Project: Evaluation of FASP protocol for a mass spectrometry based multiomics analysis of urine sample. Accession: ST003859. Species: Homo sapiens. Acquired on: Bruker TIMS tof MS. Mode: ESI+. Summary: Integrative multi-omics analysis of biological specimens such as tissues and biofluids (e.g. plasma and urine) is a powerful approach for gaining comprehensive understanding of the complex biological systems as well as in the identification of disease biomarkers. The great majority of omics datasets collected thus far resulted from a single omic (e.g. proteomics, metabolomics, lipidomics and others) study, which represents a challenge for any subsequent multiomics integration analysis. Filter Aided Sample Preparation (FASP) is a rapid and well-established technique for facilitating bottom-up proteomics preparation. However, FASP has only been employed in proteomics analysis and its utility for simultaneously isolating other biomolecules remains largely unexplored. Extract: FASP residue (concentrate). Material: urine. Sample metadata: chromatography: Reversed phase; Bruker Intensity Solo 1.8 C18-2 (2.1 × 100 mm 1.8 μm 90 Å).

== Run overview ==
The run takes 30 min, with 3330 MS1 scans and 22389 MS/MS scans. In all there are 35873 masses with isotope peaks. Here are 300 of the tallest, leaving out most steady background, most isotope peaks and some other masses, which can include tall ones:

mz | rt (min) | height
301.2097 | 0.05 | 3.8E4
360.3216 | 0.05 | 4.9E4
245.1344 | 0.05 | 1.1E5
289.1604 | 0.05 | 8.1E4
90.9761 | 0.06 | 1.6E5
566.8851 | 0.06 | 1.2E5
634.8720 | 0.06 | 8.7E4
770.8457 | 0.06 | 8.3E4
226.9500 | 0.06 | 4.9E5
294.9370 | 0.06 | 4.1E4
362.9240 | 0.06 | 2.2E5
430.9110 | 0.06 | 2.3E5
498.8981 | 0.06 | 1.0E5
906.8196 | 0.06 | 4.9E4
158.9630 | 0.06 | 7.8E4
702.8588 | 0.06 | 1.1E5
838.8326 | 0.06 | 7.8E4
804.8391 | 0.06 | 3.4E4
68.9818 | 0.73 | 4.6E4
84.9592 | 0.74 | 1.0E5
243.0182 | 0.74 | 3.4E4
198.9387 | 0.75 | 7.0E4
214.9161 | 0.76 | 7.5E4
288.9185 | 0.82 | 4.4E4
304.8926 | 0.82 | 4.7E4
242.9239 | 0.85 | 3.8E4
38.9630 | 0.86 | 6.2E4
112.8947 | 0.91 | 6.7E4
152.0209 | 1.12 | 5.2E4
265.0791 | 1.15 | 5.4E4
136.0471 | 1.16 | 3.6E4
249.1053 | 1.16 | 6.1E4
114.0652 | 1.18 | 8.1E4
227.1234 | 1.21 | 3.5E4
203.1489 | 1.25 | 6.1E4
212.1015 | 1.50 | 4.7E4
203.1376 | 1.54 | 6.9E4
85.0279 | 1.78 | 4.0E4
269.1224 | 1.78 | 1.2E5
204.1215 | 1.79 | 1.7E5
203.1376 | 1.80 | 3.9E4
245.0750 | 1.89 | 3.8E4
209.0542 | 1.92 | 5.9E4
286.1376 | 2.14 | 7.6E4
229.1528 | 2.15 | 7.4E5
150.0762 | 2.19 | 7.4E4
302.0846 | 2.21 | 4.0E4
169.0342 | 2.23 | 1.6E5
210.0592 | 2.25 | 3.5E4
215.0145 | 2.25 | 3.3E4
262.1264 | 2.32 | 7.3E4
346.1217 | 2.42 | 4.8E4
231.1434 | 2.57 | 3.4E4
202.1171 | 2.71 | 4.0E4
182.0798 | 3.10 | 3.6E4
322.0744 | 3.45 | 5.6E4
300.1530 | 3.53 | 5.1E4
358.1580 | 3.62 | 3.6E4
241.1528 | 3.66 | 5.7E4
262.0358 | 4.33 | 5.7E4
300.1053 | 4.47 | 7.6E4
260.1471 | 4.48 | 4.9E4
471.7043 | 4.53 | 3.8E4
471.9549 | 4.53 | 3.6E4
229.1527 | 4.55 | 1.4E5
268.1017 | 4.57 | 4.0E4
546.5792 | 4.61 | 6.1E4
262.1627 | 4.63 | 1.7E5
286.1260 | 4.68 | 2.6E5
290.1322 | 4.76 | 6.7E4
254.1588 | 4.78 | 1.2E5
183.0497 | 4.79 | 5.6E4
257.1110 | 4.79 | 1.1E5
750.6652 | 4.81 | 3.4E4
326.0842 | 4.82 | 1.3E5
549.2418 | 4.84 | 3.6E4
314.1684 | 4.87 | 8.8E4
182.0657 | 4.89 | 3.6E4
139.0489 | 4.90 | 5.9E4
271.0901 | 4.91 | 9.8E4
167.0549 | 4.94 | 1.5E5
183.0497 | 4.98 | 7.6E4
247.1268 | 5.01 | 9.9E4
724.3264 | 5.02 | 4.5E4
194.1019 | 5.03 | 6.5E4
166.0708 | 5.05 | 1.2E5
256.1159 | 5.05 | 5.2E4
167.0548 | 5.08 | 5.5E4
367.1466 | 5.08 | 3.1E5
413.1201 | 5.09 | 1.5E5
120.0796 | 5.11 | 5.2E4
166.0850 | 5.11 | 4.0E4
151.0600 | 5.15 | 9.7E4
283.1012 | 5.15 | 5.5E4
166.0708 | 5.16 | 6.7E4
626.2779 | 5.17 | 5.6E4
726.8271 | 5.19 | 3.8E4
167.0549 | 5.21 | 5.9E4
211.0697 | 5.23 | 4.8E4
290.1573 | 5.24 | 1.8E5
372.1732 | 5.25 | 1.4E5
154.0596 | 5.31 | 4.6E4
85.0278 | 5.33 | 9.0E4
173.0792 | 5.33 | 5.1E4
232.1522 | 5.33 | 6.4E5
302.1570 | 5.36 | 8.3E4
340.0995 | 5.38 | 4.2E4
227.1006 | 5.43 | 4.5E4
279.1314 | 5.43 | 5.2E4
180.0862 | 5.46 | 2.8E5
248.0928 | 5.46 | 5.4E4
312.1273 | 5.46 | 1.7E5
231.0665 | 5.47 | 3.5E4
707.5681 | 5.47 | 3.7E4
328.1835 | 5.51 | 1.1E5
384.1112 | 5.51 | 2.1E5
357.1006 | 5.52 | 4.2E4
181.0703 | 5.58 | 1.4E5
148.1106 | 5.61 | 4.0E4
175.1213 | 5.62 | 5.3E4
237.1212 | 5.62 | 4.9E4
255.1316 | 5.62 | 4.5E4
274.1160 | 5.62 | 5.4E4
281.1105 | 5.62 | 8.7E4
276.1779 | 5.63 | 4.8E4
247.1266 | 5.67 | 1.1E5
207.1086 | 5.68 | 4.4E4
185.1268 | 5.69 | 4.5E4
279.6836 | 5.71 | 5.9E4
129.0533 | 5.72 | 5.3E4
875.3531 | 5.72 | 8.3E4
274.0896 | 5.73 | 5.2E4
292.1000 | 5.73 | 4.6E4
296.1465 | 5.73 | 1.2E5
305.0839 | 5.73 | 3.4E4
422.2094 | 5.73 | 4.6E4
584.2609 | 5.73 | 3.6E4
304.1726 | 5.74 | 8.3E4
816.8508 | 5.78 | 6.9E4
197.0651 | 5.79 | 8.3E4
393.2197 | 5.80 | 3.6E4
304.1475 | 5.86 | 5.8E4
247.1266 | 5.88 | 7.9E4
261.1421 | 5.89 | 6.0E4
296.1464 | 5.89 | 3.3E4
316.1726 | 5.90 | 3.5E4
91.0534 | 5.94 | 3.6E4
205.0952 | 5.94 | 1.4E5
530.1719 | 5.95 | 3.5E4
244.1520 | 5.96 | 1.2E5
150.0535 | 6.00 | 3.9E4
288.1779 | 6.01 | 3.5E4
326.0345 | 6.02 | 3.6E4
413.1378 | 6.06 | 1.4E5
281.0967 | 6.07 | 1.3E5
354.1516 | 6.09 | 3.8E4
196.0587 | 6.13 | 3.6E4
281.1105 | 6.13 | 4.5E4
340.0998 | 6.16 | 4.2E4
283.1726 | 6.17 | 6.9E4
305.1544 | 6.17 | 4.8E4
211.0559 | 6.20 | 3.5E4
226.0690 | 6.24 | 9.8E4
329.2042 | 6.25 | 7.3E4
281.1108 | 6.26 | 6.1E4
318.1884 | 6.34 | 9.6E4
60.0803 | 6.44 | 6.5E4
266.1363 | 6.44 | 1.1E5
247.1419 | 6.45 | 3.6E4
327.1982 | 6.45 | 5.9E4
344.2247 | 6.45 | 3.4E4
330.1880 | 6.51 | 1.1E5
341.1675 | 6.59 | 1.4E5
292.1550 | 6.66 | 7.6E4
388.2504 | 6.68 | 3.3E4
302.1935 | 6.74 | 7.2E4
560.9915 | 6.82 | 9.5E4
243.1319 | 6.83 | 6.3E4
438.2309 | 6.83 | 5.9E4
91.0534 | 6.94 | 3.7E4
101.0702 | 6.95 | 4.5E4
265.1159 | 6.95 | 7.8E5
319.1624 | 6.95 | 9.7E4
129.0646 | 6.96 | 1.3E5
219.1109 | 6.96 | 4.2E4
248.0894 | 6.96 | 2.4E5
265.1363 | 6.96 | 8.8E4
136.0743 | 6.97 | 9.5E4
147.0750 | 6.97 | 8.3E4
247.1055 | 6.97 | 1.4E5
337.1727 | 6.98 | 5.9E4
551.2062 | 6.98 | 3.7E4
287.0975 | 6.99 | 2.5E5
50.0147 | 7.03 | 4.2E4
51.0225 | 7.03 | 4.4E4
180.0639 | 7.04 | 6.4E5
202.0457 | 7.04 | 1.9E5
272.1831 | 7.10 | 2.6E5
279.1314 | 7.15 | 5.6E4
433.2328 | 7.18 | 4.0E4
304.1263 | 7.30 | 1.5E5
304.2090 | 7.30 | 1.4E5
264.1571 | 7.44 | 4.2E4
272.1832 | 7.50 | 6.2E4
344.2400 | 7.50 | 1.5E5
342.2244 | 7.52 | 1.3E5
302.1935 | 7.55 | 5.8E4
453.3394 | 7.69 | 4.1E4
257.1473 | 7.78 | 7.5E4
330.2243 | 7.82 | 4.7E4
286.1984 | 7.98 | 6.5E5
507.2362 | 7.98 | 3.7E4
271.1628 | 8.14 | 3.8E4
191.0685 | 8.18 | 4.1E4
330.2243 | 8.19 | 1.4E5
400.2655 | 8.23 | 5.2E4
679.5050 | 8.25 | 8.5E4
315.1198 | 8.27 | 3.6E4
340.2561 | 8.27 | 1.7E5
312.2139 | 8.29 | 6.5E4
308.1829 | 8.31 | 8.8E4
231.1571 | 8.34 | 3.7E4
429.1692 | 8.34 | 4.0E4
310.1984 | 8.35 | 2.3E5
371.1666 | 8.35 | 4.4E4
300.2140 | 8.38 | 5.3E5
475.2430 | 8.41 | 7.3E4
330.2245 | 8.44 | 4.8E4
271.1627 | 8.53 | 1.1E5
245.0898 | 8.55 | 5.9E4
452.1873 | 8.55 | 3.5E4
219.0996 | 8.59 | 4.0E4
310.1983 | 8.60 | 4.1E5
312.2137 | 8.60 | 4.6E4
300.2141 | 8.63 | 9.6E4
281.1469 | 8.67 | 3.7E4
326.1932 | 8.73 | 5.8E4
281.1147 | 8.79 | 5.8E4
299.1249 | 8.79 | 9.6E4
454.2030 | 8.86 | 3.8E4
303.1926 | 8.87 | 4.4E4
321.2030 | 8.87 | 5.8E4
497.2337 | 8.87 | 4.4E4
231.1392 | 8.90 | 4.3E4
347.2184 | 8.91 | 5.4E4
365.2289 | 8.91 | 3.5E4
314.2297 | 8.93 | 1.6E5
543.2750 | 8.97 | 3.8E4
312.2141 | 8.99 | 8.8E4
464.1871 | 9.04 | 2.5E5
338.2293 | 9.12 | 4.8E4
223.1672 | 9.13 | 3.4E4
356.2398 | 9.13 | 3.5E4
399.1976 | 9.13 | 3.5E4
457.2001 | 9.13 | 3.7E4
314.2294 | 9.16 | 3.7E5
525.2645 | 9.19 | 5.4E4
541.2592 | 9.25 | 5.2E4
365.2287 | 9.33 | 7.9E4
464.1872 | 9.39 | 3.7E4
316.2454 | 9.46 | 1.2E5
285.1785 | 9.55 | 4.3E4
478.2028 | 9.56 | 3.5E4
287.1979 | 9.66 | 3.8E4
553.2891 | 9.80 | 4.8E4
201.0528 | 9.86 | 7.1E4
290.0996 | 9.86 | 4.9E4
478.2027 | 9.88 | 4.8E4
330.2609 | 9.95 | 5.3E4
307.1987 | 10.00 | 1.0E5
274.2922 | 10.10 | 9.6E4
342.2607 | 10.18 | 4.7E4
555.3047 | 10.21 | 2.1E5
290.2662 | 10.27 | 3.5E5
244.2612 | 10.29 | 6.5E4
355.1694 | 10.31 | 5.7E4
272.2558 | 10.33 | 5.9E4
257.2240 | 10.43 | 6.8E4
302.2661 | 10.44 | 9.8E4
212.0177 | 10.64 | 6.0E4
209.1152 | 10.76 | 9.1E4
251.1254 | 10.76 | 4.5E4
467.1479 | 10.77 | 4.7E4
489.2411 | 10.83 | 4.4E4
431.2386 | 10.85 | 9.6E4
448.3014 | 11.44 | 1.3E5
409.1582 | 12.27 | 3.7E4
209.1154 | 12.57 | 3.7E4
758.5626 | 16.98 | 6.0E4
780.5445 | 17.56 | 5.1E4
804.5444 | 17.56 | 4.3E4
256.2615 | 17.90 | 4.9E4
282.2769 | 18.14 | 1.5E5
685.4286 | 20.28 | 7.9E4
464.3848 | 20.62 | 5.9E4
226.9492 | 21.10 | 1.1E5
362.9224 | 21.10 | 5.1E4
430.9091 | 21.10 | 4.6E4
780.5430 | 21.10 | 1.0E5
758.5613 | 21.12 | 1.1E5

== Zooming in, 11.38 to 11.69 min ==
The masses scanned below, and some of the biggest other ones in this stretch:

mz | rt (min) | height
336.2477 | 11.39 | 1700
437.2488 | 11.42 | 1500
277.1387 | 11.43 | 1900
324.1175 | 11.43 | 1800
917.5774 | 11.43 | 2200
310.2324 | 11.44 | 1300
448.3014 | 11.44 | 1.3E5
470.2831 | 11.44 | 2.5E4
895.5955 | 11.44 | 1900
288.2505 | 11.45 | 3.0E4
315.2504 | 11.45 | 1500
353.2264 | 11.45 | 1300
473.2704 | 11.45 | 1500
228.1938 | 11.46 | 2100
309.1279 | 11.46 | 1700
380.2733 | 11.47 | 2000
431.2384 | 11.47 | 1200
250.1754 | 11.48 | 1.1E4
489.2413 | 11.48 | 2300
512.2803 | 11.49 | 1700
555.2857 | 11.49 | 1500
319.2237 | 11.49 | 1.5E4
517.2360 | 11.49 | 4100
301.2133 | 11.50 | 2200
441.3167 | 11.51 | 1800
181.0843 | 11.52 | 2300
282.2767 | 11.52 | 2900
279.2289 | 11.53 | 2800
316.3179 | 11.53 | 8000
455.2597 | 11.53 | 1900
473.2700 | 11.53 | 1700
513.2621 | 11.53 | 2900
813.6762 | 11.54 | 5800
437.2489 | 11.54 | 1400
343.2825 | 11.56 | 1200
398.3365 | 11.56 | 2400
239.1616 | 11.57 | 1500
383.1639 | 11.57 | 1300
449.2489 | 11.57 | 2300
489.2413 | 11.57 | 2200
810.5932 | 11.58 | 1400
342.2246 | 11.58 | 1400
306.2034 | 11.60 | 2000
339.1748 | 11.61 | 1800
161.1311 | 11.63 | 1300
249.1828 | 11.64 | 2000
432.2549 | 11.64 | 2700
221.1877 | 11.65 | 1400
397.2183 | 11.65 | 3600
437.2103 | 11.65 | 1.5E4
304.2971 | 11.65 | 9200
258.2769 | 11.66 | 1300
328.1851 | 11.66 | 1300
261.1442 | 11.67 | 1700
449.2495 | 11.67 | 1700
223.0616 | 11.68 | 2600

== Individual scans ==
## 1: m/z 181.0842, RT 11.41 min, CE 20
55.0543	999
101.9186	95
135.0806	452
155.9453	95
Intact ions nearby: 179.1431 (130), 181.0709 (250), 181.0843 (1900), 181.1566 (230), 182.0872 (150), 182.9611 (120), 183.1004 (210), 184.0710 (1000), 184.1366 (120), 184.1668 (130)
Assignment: Composition C10H13O3+; not identified further. (p = 0.98)

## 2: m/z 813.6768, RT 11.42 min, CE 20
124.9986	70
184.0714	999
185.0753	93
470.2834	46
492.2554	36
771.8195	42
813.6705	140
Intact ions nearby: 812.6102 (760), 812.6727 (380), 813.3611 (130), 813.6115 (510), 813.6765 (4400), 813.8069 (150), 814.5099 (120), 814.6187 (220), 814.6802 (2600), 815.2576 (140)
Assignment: Lipid: SM 42:2;O2 (C47H93N2O6P, [M+H]+).

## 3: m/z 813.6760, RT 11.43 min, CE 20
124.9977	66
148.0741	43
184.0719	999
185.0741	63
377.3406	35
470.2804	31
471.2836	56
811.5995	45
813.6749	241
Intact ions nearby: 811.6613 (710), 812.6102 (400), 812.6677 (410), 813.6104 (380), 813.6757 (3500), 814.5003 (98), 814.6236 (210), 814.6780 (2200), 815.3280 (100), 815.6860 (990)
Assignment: Lipid: SM 42:2;O2 (C47H93N2O6P, [M+H]+).

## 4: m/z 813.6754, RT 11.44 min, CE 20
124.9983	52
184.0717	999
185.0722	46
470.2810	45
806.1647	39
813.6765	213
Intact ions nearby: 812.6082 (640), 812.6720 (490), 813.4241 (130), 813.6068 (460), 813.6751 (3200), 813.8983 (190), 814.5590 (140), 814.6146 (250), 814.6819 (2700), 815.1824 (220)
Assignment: Lipid: SM 42:2;O2 (C47H93N2O6P, [M+H]+).

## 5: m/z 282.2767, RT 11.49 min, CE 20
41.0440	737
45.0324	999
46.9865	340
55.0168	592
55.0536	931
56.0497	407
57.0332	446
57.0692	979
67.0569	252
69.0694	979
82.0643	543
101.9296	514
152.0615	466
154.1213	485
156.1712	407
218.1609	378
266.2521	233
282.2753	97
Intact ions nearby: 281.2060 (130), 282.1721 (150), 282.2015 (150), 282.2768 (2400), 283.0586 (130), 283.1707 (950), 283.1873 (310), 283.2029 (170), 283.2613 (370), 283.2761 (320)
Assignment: Composition C18H36NO+; not identified further. (p = 0.93)

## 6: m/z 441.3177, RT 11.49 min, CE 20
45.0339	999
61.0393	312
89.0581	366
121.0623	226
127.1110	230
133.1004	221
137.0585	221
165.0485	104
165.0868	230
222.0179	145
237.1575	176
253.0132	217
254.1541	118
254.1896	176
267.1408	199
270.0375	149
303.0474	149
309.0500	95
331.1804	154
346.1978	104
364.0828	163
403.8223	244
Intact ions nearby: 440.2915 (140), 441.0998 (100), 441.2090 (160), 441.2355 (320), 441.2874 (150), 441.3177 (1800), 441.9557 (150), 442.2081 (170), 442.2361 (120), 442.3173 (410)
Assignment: Fragments with one fitting formula: 133.1004 C10H13+, 127.1110 C8H15O+. No confident formula. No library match.

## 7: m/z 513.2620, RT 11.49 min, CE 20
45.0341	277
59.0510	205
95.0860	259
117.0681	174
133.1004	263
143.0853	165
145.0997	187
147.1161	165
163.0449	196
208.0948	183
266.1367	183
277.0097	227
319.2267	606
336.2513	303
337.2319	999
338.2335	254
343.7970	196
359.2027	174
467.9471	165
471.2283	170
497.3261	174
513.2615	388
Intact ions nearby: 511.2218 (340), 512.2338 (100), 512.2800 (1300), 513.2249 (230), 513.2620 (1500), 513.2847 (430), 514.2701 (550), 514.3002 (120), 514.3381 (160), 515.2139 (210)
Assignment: Precursor loses C6H8O6 to 337.2319. Best ion formula, uncertain: C24H42NaO10+.

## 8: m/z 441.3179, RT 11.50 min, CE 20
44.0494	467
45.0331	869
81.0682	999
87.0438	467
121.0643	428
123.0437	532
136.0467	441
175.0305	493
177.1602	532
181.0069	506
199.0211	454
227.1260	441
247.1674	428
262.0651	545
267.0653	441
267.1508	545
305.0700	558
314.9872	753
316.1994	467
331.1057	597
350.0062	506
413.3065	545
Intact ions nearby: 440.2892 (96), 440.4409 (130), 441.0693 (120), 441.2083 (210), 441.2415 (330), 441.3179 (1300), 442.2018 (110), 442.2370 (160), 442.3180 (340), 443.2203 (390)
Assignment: Fragments with one fitting formula: 123.0437 C7H7O2+, 121.0643 C8H9O+, 87.0438 C4H7O2+, 45.0331 C2H5O+, 44.0494 C2H6N+. No confident formula. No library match.

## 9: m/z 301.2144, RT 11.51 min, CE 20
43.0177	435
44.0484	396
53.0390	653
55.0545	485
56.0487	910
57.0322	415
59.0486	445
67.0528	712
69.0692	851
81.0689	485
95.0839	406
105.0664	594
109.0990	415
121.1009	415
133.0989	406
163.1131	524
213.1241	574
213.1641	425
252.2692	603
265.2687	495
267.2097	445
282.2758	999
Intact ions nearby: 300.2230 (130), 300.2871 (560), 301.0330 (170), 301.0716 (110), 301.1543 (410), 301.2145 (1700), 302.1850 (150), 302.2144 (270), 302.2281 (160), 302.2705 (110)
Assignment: Best ion formula, uncertain: C20H29O2+. This scan alone may not settle the call.

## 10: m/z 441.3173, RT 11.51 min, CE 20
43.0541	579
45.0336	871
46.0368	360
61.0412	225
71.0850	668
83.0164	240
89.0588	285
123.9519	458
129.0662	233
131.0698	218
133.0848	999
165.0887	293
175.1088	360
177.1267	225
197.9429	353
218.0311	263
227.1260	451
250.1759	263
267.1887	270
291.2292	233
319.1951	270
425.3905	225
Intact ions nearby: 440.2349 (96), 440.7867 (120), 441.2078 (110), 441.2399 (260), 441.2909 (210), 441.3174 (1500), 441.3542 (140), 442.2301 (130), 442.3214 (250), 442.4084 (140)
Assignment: Best ion formula, uncertain: C25H45O6+. (p = 0.57).
Candidates for C25H44O6 [M+H]+, with the chance of each: 45% CCCCCCCCCc1ccc(OCCOCCOCCOCCOCCO)cc1; 55% none of these

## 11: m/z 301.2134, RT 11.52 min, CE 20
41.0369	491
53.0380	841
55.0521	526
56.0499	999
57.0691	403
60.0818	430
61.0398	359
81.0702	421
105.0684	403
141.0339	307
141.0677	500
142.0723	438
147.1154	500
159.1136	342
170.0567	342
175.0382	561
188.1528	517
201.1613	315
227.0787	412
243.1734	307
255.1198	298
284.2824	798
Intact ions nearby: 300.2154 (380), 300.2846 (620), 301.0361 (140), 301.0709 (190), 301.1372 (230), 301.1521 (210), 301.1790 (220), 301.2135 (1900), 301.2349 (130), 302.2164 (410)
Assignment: Best ion formula, uncertain: C20H29O2+. Some main peaks are unassigned, so the spectrum may be mixed.

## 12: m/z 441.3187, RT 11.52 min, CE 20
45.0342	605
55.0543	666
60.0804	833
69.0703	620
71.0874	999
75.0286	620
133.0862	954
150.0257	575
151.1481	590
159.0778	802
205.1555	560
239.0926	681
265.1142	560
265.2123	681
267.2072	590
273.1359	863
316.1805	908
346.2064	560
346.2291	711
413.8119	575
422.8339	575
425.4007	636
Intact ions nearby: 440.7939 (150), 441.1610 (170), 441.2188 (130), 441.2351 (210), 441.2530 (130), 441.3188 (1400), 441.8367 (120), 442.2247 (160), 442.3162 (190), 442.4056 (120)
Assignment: Fragments with one fitting formula: 60.0804 C3H10N+, 55.0543 C4H7+. No confident formula. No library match. The spectrum may be mixed.

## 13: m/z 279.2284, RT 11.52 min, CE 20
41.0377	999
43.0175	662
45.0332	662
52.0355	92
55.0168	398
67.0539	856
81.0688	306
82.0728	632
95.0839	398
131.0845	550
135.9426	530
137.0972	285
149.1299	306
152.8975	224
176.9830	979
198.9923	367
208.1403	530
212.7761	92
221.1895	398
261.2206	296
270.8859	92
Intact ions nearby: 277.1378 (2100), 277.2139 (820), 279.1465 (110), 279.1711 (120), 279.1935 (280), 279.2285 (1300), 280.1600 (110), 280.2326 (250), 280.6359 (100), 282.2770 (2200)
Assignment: Composition C18H31O2+; not identified further. This scan alone may not settle the call. (p = 0.92)

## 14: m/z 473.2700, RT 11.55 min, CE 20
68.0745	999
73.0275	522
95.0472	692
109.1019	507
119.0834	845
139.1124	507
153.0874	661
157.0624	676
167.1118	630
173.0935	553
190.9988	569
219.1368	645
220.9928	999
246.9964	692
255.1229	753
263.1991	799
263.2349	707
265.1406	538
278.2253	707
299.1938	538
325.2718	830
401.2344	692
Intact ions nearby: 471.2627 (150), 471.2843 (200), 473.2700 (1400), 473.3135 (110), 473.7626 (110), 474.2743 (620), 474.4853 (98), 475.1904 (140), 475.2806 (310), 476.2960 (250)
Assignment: Fragments with one fitting formula: 73.0275 C3H5O2+. No confident formula. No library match.

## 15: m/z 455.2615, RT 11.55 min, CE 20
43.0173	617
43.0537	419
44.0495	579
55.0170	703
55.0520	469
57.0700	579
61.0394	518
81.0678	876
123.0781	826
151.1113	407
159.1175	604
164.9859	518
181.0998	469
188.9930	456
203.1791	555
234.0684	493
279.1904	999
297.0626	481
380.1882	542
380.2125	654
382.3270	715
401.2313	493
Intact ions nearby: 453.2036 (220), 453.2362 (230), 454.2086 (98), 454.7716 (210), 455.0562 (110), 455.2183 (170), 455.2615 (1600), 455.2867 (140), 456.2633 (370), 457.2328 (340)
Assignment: Precursor loses 3 H2O to 401.2313. Fragments with one fitting formula: 57.0700 C4H9+, 55.0170 C3H3O+, 44.0495 C2H6N+, 43.0537 C3H7+, 43.0173 C2H3O+. No confident formula. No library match.

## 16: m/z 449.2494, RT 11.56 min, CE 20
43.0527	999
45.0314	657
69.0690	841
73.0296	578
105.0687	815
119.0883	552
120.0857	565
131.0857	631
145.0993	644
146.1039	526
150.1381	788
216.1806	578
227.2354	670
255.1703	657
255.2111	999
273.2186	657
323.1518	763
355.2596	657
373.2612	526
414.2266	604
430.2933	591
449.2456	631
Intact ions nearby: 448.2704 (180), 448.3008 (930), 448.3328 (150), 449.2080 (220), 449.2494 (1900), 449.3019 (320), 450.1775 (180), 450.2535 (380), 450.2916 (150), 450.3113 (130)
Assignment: Precursor loses C6H8O6 to 273.2186. Fragments with one fitting formula: 105.0687 C8H9+, 69.0690 C5H9+. No confident formula. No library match.

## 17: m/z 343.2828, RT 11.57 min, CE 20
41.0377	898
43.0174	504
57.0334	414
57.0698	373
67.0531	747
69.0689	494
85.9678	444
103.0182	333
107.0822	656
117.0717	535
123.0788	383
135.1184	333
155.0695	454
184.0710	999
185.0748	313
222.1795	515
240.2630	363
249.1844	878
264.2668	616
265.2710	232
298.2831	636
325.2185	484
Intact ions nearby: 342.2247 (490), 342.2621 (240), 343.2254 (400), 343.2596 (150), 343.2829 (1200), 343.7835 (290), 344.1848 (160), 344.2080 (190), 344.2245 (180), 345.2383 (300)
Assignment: Fragments with one fitting formula: 69.0689 C5H9+, 57.0698 C4H9+, 57.0334 C3H5O+, 43.0174 C2H3O+, 41.0377 C3H5+. No confident formula. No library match.

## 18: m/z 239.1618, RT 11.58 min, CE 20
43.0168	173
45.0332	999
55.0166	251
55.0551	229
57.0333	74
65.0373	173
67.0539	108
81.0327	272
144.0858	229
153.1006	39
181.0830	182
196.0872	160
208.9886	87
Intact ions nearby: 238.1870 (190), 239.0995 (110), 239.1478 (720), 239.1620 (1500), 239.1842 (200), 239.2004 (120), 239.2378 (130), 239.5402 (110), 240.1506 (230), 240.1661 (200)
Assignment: Best ion formula, uncertain: C14H23O3+. (p = 0.69) The spectrum may be mixed.

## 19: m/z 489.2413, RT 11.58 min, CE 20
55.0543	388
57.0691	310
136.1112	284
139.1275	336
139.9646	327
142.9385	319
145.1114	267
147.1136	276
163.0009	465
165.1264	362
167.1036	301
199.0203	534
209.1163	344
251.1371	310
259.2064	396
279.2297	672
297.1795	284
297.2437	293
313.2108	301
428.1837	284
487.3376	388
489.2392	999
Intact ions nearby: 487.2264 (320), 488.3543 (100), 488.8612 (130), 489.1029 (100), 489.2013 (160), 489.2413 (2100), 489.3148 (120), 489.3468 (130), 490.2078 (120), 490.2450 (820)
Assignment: Precursor loses C6H8O6 to 313.2108. Fragments with one fitting formula: 165.1264 C11H17O+, 136.1112 C9H14N+, 57.0691 C4H9+, 55.0543 C4H7+. No confident formula. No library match.

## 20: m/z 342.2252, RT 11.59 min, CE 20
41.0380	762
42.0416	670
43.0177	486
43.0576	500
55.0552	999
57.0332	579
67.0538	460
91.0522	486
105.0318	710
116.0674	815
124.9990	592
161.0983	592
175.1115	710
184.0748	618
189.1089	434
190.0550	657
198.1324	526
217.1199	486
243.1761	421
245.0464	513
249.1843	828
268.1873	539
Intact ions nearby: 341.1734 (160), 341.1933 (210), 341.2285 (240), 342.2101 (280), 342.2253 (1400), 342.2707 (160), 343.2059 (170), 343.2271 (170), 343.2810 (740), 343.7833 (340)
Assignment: Fragments with one fitting formula: 67.0538 C5H7+, 57.0332 C3H5O+, 43.0177 C2H3O+, 41.0380 C3H5+. No confident formula. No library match.

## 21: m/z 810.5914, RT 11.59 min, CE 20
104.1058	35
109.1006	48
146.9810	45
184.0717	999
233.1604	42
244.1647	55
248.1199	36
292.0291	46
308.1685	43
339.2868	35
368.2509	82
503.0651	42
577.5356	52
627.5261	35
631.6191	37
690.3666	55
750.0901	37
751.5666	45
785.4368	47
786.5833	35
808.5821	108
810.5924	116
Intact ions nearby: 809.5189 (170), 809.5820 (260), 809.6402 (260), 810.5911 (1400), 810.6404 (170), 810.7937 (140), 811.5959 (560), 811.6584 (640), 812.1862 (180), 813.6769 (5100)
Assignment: Likely the lipid PC 38:4 (C46H84NO8P, [M+H]+). (p = 0.74)

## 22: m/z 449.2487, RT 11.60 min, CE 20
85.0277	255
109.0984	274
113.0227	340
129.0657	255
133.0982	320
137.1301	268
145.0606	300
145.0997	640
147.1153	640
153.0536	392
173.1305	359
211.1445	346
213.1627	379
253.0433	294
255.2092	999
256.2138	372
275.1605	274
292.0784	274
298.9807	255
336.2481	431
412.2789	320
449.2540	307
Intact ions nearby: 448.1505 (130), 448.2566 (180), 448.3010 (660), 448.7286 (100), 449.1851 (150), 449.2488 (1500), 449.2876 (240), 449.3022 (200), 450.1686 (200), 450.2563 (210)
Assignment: Tentatively Androsterone glucuronide, CC12CCC3C(CCC4CC(OC5OC(C(=O)O)C(O)C(O)C5O)CCC43C)C1CCC2=O or a related isomer (C25H38O8, [M+H-H2O]+).

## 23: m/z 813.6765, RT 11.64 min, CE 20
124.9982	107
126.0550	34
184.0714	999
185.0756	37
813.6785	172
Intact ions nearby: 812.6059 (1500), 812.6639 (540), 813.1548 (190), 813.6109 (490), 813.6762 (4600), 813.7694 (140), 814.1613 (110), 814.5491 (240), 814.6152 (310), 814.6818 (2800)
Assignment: Lipid: SM 42:2;O2 (C47H93N2O6P, [M+H]+).

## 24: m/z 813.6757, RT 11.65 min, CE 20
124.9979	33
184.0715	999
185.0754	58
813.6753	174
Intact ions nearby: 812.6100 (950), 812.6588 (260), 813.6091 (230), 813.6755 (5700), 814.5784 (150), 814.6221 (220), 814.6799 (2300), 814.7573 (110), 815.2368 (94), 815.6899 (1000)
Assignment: [M+H]+ of SM 42:2;O2, C47H93N2O6P (rule-based lipid annotation).

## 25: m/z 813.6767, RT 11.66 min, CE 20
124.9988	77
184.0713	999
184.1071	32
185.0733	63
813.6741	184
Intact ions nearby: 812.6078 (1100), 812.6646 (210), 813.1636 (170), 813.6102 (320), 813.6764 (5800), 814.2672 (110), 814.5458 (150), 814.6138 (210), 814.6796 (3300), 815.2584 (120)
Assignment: sphingomyelin; SM 42:2;O2; C47H93N2O6P; [M+H]+.

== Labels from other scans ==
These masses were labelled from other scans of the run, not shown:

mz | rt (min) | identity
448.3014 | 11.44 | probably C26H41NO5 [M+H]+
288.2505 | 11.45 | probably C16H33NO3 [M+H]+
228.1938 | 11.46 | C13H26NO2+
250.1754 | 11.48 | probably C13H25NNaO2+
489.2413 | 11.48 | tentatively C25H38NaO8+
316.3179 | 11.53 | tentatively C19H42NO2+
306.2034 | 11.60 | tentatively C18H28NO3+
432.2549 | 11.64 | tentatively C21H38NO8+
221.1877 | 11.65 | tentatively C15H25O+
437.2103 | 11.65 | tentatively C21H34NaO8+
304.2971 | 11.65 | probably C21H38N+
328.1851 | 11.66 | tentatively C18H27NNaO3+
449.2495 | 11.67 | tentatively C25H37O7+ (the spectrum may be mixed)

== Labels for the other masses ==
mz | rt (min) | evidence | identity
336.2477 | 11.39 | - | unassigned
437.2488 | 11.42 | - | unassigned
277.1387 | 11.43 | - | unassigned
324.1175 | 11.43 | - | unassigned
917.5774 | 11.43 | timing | probably [2M+Na]+ of the molecule that gives 448.3014 (C26H41NO5)
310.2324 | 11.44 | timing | probably [M+Na]+ of the molecule that gives 288.2505 (C16H33NO3)
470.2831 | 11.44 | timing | probably [M+Na]+ of the molecule that gives 448.3014 (C26H41NO5)
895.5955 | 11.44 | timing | probably [2M+H]+ of the molecule that gives 448.3014 (C26H41NO5)
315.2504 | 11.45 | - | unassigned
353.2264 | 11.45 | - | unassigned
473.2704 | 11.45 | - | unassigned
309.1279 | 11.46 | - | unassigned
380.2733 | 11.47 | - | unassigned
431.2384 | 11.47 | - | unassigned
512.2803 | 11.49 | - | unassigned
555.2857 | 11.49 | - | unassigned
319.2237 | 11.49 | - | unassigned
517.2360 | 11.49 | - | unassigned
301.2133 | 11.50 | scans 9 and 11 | tentatively C20H29O2+
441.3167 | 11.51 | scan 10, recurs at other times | tentatively C25H45O6+ (perhaps background, or a peak's tail)
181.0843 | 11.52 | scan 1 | C10H13O3+
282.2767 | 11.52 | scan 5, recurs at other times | C18H36NO+ (perhaps background, or a peak's tail)
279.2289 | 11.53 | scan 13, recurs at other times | probably C18H31O2+ (perhaps background, or a peak's tail)
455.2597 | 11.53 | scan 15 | unassigned
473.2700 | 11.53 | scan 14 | unassigned
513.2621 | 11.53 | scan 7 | tentatively C24H42NaO10+
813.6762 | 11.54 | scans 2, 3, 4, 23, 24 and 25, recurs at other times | SM 42:2;O2, C47H93N2O6P [M+H]+ (perhaps background, or a peak's tail)
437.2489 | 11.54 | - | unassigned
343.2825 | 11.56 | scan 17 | unassigned
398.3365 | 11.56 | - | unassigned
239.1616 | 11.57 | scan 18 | tentatively C14H23O3+ (the spectrum may be mixed)
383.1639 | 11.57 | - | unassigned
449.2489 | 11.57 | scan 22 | tentatively Androsterone glucuronide or an isomer, C25H38O8 [M+H-H2O]+
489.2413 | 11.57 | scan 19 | unassigned
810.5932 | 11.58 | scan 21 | likely PC 38:4, C46H84NO8P [M+H]+
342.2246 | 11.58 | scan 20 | unassigned
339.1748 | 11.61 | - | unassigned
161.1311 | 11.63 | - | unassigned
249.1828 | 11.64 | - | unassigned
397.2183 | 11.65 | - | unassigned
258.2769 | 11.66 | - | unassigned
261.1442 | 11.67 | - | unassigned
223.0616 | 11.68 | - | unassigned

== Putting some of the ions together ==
- At 11.44 min, 4 masses probably come from one molecule, C26H41NO5: 448.3014 [M+H]+, 470.2831 [M+Na]+, 895.5955 [2M+H]+ and 917.5774 [2M+Na]+.
- At 11.45 min, 2 masses probably come from one molecule, C16H33NO3: 288.2505 [M+H]+ and 310.2324 [M+Na]+.